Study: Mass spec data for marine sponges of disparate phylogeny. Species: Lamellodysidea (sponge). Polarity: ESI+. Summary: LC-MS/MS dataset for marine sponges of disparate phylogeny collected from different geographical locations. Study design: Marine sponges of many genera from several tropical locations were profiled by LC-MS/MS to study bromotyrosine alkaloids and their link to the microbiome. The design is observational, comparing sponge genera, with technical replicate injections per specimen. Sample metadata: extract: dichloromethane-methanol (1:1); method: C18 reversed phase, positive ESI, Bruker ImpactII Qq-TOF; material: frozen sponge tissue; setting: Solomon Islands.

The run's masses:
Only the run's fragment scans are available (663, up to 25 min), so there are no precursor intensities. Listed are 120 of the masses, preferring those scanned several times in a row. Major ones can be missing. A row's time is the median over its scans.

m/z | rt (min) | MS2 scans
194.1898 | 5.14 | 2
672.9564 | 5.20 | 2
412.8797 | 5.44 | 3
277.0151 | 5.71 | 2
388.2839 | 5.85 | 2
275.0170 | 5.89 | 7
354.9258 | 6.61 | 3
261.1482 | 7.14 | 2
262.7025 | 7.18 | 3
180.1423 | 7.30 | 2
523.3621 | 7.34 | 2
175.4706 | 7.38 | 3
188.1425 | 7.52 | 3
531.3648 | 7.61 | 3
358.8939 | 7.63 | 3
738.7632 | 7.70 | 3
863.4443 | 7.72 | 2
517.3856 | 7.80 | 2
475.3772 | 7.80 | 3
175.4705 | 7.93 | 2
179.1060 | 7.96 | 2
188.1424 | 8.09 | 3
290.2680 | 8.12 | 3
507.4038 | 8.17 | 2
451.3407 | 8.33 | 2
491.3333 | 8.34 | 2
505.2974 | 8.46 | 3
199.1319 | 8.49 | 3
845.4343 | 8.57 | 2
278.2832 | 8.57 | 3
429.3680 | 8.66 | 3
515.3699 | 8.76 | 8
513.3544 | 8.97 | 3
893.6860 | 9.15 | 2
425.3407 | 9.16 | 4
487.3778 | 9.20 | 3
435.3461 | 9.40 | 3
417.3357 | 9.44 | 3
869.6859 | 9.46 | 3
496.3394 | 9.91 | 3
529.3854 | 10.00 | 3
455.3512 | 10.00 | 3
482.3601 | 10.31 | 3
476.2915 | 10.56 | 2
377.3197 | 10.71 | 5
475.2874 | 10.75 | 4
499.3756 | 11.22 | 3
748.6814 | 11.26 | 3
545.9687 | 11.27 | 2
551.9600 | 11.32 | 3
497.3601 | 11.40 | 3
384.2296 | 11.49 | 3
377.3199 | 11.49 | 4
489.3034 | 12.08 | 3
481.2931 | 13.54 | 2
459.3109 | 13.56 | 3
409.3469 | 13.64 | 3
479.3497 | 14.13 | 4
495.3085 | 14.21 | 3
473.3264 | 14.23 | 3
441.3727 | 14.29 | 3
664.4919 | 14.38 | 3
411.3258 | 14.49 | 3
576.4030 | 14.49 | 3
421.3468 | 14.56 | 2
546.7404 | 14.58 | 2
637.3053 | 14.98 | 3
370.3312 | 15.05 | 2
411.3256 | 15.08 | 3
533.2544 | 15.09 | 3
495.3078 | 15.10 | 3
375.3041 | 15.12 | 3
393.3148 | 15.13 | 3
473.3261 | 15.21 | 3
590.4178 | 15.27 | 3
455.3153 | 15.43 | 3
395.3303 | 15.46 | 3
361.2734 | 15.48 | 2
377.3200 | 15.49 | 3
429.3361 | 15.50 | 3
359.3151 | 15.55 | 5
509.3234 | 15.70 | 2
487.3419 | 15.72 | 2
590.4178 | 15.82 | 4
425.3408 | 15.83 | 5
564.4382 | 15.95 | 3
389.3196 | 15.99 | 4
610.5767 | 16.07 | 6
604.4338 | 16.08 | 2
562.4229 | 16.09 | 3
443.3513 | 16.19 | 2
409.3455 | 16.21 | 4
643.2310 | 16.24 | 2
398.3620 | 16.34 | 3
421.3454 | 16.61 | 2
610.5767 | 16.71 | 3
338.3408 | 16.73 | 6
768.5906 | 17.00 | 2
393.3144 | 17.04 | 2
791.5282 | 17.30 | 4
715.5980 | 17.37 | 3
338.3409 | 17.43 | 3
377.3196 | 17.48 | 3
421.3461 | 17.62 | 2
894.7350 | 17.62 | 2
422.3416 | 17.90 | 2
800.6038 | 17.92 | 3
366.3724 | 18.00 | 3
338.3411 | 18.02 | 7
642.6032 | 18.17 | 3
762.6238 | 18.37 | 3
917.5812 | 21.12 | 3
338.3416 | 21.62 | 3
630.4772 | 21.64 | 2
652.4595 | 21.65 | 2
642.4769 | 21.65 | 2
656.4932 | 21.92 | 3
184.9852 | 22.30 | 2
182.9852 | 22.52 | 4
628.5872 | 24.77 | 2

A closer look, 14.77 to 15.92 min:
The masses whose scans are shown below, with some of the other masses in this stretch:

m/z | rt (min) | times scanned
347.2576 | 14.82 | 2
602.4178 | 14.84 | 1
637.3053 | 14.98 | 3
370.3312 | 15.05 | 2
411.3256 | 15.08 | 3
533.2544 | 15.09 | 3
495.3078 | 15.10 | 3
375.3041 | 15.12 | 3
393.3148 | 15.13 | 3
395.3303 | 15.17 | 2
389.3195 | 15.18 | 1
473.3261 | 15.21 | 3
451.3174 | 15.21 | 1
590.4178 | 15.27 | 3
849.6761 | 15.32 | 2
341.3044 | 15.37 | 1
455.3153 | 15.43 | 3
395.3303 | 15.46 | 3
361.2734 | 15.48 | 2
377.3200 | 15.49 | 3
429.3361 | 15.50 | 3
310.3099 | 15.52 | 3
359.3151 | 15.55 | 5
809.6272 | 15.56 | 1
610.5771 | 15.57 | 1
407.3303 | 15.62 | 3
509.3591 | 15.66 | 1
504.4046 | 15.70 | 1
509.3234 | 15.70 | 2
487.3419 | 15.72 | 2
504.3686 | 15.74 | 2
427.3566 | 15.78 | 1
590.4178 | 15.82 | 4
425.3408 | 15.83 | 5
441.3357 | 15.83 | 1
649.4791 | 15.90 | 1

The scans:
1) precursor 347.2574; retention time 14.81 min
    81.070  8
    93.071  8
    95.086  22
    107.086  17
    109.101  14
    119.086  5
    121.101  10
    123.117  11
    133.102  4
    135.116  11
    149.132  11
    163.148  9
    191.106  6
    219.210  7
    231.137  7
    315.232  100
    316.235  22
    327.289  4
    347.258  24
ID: Ion C22H35O3+, likely [M+H]+ of C22H34O3; structure open.
Ranked candidates for C22H34O3 [M+H]+:
  Volemolide, COC12CCC3(C)C(CCC3C(C)C=CC(C)C(C)C)C1=CC(=O)O2 24%
  COC(=O)C1=CC(=O)CCC2(C)C1CCC2C(C)C=CC(C)C(C)C 6%
  Demethylincisterol A5, CC(=CC(C)C1CCC2C3=CC(=O)OC3(O)CCC21C)C(C)C(C)C 4%
  something else 66%
Annotated peaks:
  m/z 81.070 C6H9+
  m/z 93.071 C7H9+
  m/z 95.086 C7H11+
  m/z 107.086 C8H11+
  m/z 109.101 C8H13+
  m/z 119.086 C9H11+
  m/z 121.101 C9H13+
  m/z 123.117 C9H15+
  m/z 133.102 C10H13+
  m/z 135.116 C10H15+
  m/z 149.132 C11H17+
  m/z 163.148 C12H19+
  m/z 191.106 C12H15O2+
  m/z 219.210 C16H27+
  m/z 231.137 C15H19O2+
  m/z 315.232 C21H31O2+
  m/z 347.258 C22H35O3+ (precursor)

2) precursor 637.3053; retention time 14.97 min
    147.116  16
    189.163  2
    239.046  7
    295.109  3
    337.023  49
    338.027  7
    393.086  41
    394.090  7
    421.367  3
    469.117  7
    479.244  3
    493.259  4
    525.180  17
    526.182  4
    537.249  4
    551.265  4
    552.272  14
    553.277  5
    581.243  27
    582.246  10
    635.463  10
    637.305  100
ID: Ion formula probably C33H51O8P2+.
Ranked candidates for C33H50O8P2 [M+H]+:
  CC(C)(C)c1ccc(OP2(=O)OCC3(CO2)COP(=O)(Oc2ccc(C(C)(C)C)cc2C(C)(C)C)OC3)c(C(C)(C)C)c1 47%
  something else 53%
Annotated peaks:
  m/z 147.116 C11H15+
  m/z 189.163 C14H21+
  m/z 239.046 C11H12O4P+
  m/z 295.109 C15H20O4P+
  m/z 337.023 C11H15O8P2+
  m/z 393.086 C15H23O8P2+
  m/z 469.117 C21H27O8P2+
  m/z 525.180 C25H35O8P2+
  m/z 551.265 C29H45O6P2+
  m/z 581.243 C29H43O8P2+
  m/z 637.305 C33H51O8P2+ (precursor)

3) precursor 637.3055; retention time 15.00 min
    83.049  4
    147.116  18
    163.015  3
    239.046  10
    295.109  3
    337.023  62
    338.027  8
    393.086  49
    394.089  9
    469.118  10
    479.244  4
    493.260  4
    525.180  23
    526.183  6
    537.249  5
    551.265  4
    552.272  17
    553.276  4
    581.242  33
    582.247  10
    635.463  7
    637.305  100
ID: Ion formula probably C33H51O8P2+.
Ranked candidates for C33H50O8P2 [M+H]+:
  CC(C)(C)c1ccc(OP2(=O)OCC3(CO2)COP(=O)(Oc2ccc(C(C)(C)C)cc2C(C)(C)C)OC3)c(C(C)(C)C)c1 47%
  something else 53%
Annotated peaks:
  m/z 83.049 C5H7O+
  m/z 147.116 C11H15+
  m/z 163.015 C5H8O4P+
  m/z 239.046 C11H12O4P+
  m/z 295.109 C15H20O4P+
  m/z 337.023 C11H15O8P2+
  m/z 393.086 C15H23O8P2+
  m/z 469.118 C21H27O8P2+
  m/z 525.180 C25H35O8P2+
  m/z 581.242 C29H43O8P2+
  m/z 637.305 C33H51O8P2+ (precursor)

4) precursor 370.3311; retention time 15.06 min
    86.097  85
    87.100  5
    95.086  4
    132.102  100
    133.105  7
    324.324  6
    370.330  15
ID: Ion C22H44NO3+, likely [M+H]+ of C22H43NO3; structure open. Likely class: Carboxylic acids and derivatives.
Annotated peaks:
  m/z 86.097 C5H12N+
  m/z 95.086 C7H11+
  m/z 132.102 C6H14NO2+
  m/z 324.324 C21H42NO+
  m/z 370.330 C22H44NO3+ (precursor)

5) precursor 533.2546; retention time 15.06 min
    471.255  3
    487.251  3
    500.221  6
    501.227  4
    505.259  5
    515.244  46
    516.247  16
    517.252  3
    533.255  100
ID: Ion formula probably C33H33N4O3+.
Annotated peaks:
  m/z 471.255 C32H31N4+
  m/z 487.251 C32H31N4O+
  m/z 500.221 C32H28N4O2+•
  m/z 501.227 C32H29N4O2+
  m/z 505.259 C32H33N4O2+
  m/z 515.244 C33H31N4O2+
  m/z 533.255 C33H33N4O3+ (precursor)

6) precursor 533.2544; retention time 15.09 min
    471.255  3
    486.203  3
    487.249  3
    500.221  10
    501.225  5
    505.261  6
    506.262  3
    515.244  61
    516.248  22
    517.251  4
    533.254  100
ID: Ion formula probably C33H33N4O3+.
Annotated peaks:
  m/z 471.255 C32H31N4+
  m/z 487.249 C32H31N4O+
  m/z 500.221 C32H28N4O2+•
  m/z 505.261 C32H33N4O2+
  m/z 515.244 C33H31N4O2+
  m/z 533.254 C33H33N4O3+ (precursor)

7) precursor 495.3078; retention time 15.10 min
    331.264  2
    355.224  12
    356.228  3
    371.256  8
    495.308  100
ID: Ion C29H44NaO5+, likely [M+Na]+ of C29H44O5; structure open. A better scan would help confirm this.
Annotated peaks:
  m/z 331.264 C22H35O2+
  m/z 355.224 C21H32NaO3+
  m/z 495.308 C29H44NaO5+ (precursor)

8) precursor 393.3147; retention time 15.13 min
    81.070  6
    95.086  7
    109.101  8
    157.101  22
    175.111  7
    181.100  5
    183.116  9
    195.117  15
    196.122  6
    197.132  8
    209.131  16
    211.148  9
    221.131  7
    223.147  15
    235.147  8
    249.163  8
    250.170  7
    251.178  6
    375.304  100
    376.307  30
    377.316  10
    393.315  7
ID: Ion formula probably C28H41O+.
Annotated peaks:
  m/z 81.070 C6H9+
  m/z 95.086 C7H11+
  m/z 109.101 C8H13+
  m/z 157.101 C12H13+
  m/z 175.111 C12H15O+
  m/z 181.100 C14H13+
  m/z 183.116 C14H15+
  m/z 195.117 C15H15+
  m/z 197.132 C15H17+
  m/z 209.131 C16H17+
  m/z 211.148 C16H19+
  m/z 223.147 C17H19+
  m/z 235.147 C18H19+
  m/z 249.163 C19H21+
  m/z 375.304 C28H39+
  m/z 393.315 C28H41O+ (precursor)

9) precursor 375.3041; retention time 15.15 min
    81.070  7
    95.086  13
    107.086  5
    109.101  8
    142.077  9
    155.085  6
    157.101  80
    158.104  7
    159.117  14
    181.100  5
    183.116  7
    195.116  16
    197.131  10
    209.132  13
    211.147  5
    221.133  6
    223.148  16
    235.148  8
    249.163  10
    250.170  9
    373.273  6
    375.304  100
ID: Composition C28H39+; not identified further.
Annotated peaks:
  m/z 81.070 C6H9+
  m/z 95.086 C7H11+
  m/z 109.101 C8H13+
  m/z 142.077 C11H10+•
  m/z 155.085 C12H11+
  m/z 157.101 C12H13+
  m/z 159.117 C12H15+
  m/z 183.116 C14H15+
  m/z 195.116 C15H15+
  m/z 197.131 C15H17+
  m/z 209.132 C16H17+
  m/z 211.147 C16H19+
  m/z 221.133 C17H17+
  m/z 223.148 C17H19+
  m/z 235.148 C18H19+
  m/z 249.163 C19H21+
  m/z 250.170 C19H22+•
  m/z 375.304 C28H39+ (precursor)

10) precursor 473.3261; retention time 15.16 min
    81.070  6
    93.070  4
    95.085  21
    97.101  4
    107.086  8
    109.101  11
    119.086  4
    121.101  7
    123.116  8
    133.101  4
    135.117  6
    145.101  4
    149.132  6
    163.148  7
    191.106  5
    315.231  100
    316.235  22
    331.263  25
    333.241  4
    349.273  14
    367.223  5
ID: Ion formula probably C29H45O5+.
Annotated peaks:
  m/z 81.070 C6H9+
  m/z 93.070 C7H9+
  m/z 95.085 C7H11+
  m/z 97.101 C7H13+
  m/z 107.086 C8H11+
  m/z 109.101 C8H13+
  m/z 119.086 C9H11+
  m/z 121.101 C9H13+
  m/z 123.116 C9H15+
  m/z 133.101 C10H13+
  m/z 135.117 C10H15+
  m/z 145.101 C11H13+
  m/z 149.132 C11H17+
  m/z 163.148 C12H19+
  m/z 191.106 C12H15O2+
  m/z 315.231 C21H31O2+
  m/z 331.263 C22H35O2+
  m/z 333.241 C21H33O3+
  m/z 349.273 C22H37O3+

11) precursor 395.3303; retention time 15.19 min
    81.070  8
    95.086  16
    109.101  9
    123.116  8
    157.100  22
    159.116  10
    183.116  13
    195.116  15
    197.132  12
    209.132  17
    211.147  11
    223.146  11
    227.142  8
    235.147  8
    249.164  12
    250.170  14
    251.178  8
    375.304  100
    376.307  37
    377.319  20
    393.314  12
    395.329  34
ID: Composition C28H43O+; not identified further. A better scan would help confirm this.

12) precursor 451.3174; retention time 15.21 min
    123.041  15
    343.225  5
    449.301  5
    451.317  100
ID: Ion formula probably C28H44NaO3+.
Annotated peaks:
  m/z 123.041 C5H8NaO2+
  m/z 451.317 C28H44NaO3+ (precursor)

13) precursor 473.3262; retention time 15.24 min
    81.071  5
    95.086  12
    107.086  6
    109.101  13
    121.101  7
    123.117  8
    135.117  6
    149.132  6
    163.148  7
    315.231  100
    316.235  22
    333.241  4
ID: Ion formula probably C29H45O5+.
Annotated peaks:
  m/z 95.086 C7H11+
  m/z 107.086 C8H11+
  m/z 109.101 C8H13+
  m/z 121.101 C9H13+
  m/z 123.117 C9H15+
  m/z 135.117 C10H15+
  m/z 149.132 C11H17+
  m/z 163.148 C12H19+
  m/z 315.231 C21H31O2+
  m/z 333.241 C21H33O3+

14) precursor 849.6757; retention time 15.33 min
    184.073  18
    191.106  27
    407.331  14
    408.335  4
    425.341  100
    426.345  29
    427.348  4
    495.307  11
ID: Ion formula probably C58H89O4+. Likely class: Steroids and steroid derivatives.
Annotated peaks:
  m/z 191.106 C12H15O2+
  m/z 407.331 C29H43O+
  m/z 425.341 C29H45O2+

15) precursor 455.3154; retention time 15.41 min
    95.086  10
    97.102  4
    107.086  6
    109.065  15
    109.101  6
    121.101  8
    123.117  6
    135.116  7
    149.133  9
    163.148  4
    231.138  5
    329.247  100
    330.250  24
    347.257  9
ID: Ion formula probably C29H43O4+.
Annotated peaks:
  m/z 95.086 C7H11+
  m/z 97.102 C7H13+
  m/z 107.086 C8H11+
  m/z 109.065 C7H9O+
  m/z 109.101 C8H13+
  m/z 121.101 C9H13+
  m/z 123.117 C9H15+
  m/z 135.116 C10H15+
  m/z 149.133 C11H17+
  m/z 163.148 C12H19+
  m/z 231.138 C15H19O2+
  m/z 329.247 C22H33O2+
  m/z 347.257 C22H35O3+

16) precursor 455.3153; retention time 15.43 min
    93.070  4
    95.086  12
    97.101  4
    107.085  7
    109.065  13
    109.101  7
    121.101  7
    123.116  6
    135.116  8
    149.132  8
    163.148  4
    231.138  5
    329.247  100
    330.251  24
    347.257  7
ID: Ion formula probably C29H43O4+.
Annotated peaks:
  m/z 93.070 C7H9+
  m/z 95.086 C7H11+
  m/z 97.101 C7H13+
  m/z 107.085 C8H11+
  m/z 109.065 C7H9O+
  m/z 109.101 C8H13+
  m/z 121.101 C9H13+
  m/z 123.116 C9H15+
  m/z 135.116 C10H15+
  m/z 149.132 C11H17+
  m/z 163.148 C12H19+
  m/z 231.138 C15H19O2+
  m/z 329.247 C22H33O2+
  m/z 347.257 C22H35O3+

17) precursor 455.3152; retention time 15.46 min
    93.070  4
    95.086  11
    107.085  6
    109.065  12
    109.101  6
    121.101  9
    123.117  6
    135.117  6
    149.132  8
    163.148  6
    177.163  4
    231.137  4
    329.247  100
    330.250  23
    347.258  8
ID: Ion formula probably C29H43O4+.
Annotated peaks:
  m/z 93.070 C7H9+
  m/z 95.086 C7H11+
  m/z 107.085 C8H11+
  m/z 109.065 C7H9O+
  m/z 109.101 C8H13+
  m/z 121.101 C9H13+
  m/z 123.117 C9H15+
  m/z 135.117 C10H15+
  m/z 149.132 C11H17+
  m/z 163.148 C12H19+
  m/z 177.163 C13H21+
  m/z 231.137 C15H19O2+
  m/z 329.247 C22H33O2+
  m/z 347.258 C22H35O3+

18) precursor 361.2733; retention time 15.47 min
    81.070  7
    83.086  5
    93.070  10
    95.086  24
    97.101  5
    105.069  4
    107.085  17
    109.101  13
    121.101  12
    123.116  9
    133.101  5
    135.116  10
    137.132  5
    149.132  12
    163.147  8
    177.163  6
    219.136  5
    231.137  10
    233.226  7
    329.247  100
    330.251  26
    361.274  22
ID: Ion formula probably C23H37O3+.
Ranked candidates for C23H36O3 [M+H]+:
  CCC(C=CC(C)C1CCC2C3=CC(=O)OC3(OC)CCC21C)C(C)C 28%
  something else 72%
Annotated peaks:
  m/z 81.070 C6H9+
  m/z 83.086 C6H11+
  m/z 93.070 C7H9+
  m/z 95.086 C7H11+
  m/z 97.101 C7H13+
  m/z 105.069 C8H9+
  m/z 107.085 C8H11+
  m/z 109.101 C8H13+
  m/z 121.101 C9H13+
  m/z 123.116 C9H15+
  m/z 133.101 C10H13+
  m/z 135.116 C10H15+
  m/z 137.132 C10H17+
  m/z 149.132 C11H17+
  m/z 163.147 C12H19+
  m/z 177.163 C13H21+
  m/z 231.137 C15H19O2+
  m/z 233.226 C17H29+
  m/z 329.247 C22H33O2+
  m/z 361.274 C23H37O3+ (precursor)

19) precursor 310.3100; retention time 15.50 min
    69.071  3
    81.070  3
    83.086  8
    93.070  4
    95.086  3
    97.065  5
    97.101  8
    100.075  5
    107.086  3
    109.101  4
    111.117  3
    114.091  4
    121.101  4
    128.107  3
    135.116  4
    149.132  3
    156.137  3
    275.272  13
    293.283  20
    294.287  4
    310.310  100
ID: Ion C20H40NO+, likely [M+H]+ of C20H39NO; structure open.
Annotated peaks:
  m/z 69.071 C5H9+
  m/z 81.070 C6H9+
  m/z 83.086 C6H11+
  m/z 93.070 C7H9+
  m/z 95.086 C7H11+
  m/z 97.065 C6H9O+
  m/z 97.101 C7H13+
  m/z 100.075 C5H10NO+
  m/z 107.086 C8H11+
  m/z 109.101 C8H13+
  m/z 111.117 C8H15+
  m/z 114.091 C6H12NO+
  m/z 121.101 C9H13+
  m/z 128.107 C7H14NO+
  m/z 135.116 C10H15+
  m/z 149.132 C11H17+
  m/z 156.137 C9H18NO+
  m/z 275.272 C20H35+
  m/z 293.283 C20H37O+
  m/z 310.310 C20H40NO+ (precursor)

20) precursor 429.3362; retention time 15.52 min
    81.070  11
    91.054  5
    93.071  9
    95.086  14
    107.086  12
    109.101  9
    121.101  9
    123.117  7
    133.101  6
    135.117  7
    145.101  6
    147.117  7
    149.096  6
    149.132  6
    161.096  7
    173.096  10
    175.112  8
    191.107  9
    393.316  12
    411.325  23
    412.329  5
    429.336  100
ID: Tentatively Ergosterol peroxide, CC(C)C(C)C=CC(C)C1CCC2C1(C)CCC1C23C=CC2(CC(O)CCC12C)OO3 or a related isomer (C28H44O3, [M+H]+). Likely class: Steroids and steroid derivatives.
Ranked candidates for C28H44O3 [M+H]+:
  Ergosterol peroxide, CC(C)C(C)C=CC(C)C1CCC2C1(C)CCC1C23C=CC2(CC(O)CCC12C)OO3 27%
  CC(C)CC=CC(C)C1CCC2C1(C)CCC1C23C=CC2(CC(C)(O)CCC12C)OO3 11%
  Carcinomedin, C=C1C(=O)CC(O)CC1=CC=C1CCCC2(C)C1CCC2C(C)CCC(C)C(C)(C)O 6%
  CC(C)C(C)C=CC(C)C1CCC2(C)C1CCC1C3(C)CCC(O)CC34C=CC12OO4 4%
  CC(C)CC1CC1C(C)C1CCC2C1(C)CCC1C23C=CC2(CC(O)CCC12C)OO3 3%
  something else 49%
Annotated peaks:
  m/z 81.070 C6H9+
  m/z 91.054 C7H7+
  m/z 93.071 C7H9+
  m/z 95.086 C7H11+
  m/z 107.086 C8H11+
  m/z 109.101 C8H13+
  m/z 121.101 C9H13+
  m/z 123.117 C9H15+
  m/z 133.101 C10H13+
  m/z 135.117 C10H15+
  m/z 145.101 C11H13+
  m/z 147.117 C11H15+
  m/z 149.096 C10H13O+
  m/z 149.132 C11H17+
  m/z 161.096 C11H13O+
  m/z 173.096 C12H13O+
  m/z 175.112 C12H15O+
  m/z 191.107 C12H15O2+
  m/z 393.316 C28H41O+
  m/z 411.325 C28H43O2+
  m/z 429.336 C28H45O3+ (precursor)

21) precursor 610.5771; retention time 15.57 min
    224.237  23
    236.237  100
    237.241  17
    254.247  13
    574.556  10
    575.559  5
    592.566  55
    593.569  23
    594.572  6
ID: A weak lead: Cer 38:1;O3, C38H75NO4, [M+H]+.
Annotated peaks:
  m/z 224.237 C15H30N+
  m/z 236.237 C16H30N+
  m/z 254.247 C16H32NO+
  m/z 574.556 C38H72NO2+
  m/z 592.566 C38H74NO3+

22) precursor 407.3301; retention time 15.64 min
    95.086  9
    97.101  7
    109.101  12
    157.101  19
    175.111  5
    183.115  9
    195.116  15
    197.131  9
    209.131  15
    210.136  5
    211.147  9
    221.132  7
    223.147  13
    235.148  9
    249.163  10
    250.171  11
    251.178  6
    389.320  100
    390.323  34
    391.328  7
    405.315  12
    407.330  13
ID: Ion formula probably C29H43O+. Likely class: Steroids and steroid derivatives.
Annotated peaks:
  m/z 95.086 C7H11+
  m/z 97.101 C7H13+
  m/z 109.101 C8H13+
  m/z 157.101 C12H13+
  m/z 175.111 C12H15O+
  m/z 195.116 C15H15+
  m/z 197.131 C15H17+
  m/z 209.131 C16H17+
  m/z 221.132 C17H17+
  m/z 223.147 C17H19+
  m/z 235.148 C18H19+
  m/z 249.163 C19H21+
  m/z 250.171 C19H22+•
  m/z 251.178 C19H23+
  m/z 389.320 C29H41+
  m/z 407.330 C29H43O+ (precursor)

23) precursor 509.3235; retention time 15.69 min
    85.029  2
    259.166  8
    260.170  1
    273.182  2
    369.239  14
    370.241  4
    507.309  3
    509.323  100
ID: Ion C30H46NaO5+, likely [M+Na]+ of C30H46O5; structure open.
Annotated peaks:
  m/z 85.029 C4H5O2+
  m/z 259.166 C15H24NaO2+
  m/z 273.182 C16H26NaO2+
  m/z 369.239 C22H34NaO3+
  m/z 509.323 C30H46NaO5+ (precursor)

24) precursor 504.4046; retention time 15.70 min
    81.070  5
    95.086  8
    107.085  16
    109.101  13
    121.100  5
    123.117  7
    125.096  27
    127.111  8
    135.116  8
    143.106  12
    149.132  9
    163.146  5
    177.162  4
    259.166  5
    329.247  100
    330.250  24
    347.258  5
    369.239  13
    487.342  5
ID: Ion C31H54NO4+, likely [M+NH4]+ of C31H50O4; structure open.
Annotated peaks:
  m/z 81.070 C6H9+
  m/z 95.086 C7H11+
  m/z 107.085 C8H11+
  m/z 109.101 C8H13+
  m/z 121.100 C9H13+
  m/z 123.117 C9H15+
  m/z 125.096 C8H13O+
  m/z 127.111 C8H15O+
  m/z 135.116 C10H15+
  m/z 143.106 C8H15O2+
  m/z 149.132 C11H17+
  m/z 329.247 C22H33O2+
  m/z 347.258 C22H35O3+

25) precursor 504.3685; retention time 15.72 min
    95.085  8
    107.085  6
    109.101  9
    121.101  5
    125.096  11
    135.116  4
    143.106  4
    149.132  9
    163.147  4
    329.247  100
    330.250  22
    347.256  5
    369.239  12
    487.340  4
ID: Appears at about the same time as scan 23, and the two masses fit one molecule, C30H46O5, as [M+Na]+ there and [M+NH4]+ here. So this ion is probably C30H50NO5+.
Annotated peaks:
  m/z 95.085 C7H11+
  m/z 107.085 C8H11+
  m/z 109.101 C8H13+
  m/z 121.101 C9H13+
  m/z 125.096 C8H13O+
  m/z 135.116 C10H15+
  m/z 143.106 C8H15O2+
  m/z 149.132 C11H17+
  m/z 329.247 C22H33O2+
  m/z 347.256 C22H35O3+
  m/z 487.340 C30H47O5+

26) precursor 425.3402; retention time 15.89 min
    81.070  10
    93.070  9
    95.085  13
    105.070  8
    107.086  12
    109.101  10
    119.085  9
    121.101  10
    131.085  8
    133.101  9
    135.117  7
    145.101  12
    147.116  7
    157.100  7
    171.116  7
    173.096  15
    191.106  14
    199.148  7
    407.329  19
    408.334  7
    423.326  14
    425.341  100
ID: Ion C29H45O2+, likely [M+H]+ of C29H44O2; structure open. Likely class: Steroids and steroid derivatives.
Annotated peaks:
  m/z 81.070 C6H9+
  m/z 93.070 C7H9+
  m/z 95.085 C7H11+
  m/z 105.070 C8H9+
  m/z 107.086 C8H11+
  m/z 109.101 C8H13+
  m/z 119.085 C9H11+
  m/z 121.101 C9H13+
  m/z 131.085 C10H11+
  m/z 133.101 C10H13+
  m/z 135.117 C10H15+
  m/z 145.101 C11H13+
  m/z 147.116 C11H15+
  m/z 157.100 C12H13+
  m/z 171.116 C13H15+
  m/z 173.096 C12H13O+
  m/z 191.106 C12H15O2+
  m/z 199.148 C15H19+
  m/z 407.329 C29H43O+
  m/z 425.341 C29H45O2+ (precursor)

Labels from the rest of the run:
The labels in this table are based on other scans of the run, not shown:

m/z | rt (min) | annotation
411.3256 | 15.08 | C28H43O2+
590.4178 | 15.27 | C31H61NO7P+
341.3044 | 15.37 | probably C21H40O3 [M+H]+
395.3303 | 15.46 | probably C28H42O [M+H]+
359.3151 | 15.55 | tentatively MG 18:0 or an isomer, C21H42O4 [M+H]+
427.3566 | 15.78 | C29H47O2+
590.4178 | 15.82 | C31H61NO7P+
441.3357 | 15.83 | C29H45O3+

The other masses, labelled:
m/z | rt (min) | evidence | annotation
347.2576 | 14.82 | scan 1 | probably C22H34O3 [M+H]+
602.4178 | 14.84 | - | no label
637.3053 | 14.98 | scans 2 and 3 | tentatively C33H51O8P2+
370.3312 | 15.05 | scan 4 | probably C22H43NO3 [M+H]+
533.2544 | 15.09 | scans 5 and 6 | tentatively C33H33N4O3+
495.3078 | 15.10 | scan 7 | probably C29H44O5 [M+Na]+
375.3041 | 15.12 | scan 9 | C28H39+
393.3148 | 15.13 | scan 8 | tentatively C28H41O+
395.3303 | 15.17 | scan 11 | probably C28H43O+
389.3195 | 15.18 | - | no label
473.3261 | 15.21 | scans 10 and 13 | tentatively C29H45O5+
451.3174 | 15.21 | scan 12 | tentatively C28H44NaO3+
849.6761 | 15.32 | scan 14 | tentatively C58H89O4+
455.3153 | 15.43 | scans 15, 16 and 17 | tentatively C29H43O4+
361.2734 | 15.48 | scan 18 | tentatively C23H37O3+
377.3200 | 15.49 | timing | probably [M+H-H2O]+ of the molecule that gives 395.3303 (C28H42O)
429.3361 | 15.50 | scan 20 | tentatively Ergosterol peroxide or an isomer, C28H44O3 [M+H]+
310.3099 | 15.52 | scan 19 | probably C20H39NO [M+H]+
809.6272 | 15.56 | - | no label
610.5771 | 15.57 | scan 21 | tentatively Cer 38:1;O3, C38H75NO4 [M+H]+
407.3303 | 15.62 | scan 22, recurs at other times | tentatively C29H43O+ (perhaps background, or a peak's tail)
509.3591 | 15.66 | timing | probably [M+Na]+ of the molecule that gives 504.4046 (C31H50O4)
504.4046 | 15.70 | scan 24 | probably C31H50O4 [M+NH4]+
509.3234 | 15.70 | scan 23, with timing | probably [M+Na]+ of the molecule that gives 504.3686 (C30H46O5)
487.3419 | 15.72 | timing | probably [M+H]+ of the molecule that gives 504.3686 (C30H46O5)
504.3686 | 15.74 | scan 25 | probably C30H46O5 [M+NH4]+
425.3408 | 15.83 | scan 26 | probably C29H44O2 [M+H]+
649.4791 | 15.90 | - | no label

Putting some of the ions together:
- At 15.46 min, 2 masses probably come from one molecule, C28H42O: 395.3303 [M+H]+ and 377.3200 [M+H-H2O]+.
- At 15.70 min, 2 masses probably come from one molecule, C31H50O4: 504.4046 [M+NH4]+ and 509.3591 [M+Na]+.
- At 15.74 min, 3 masses probably come from one molecule, C30H46O5: 504.3686 [M+NH4]+, 487.3419 [M+H]+ and 509.3234 [M+Na]+.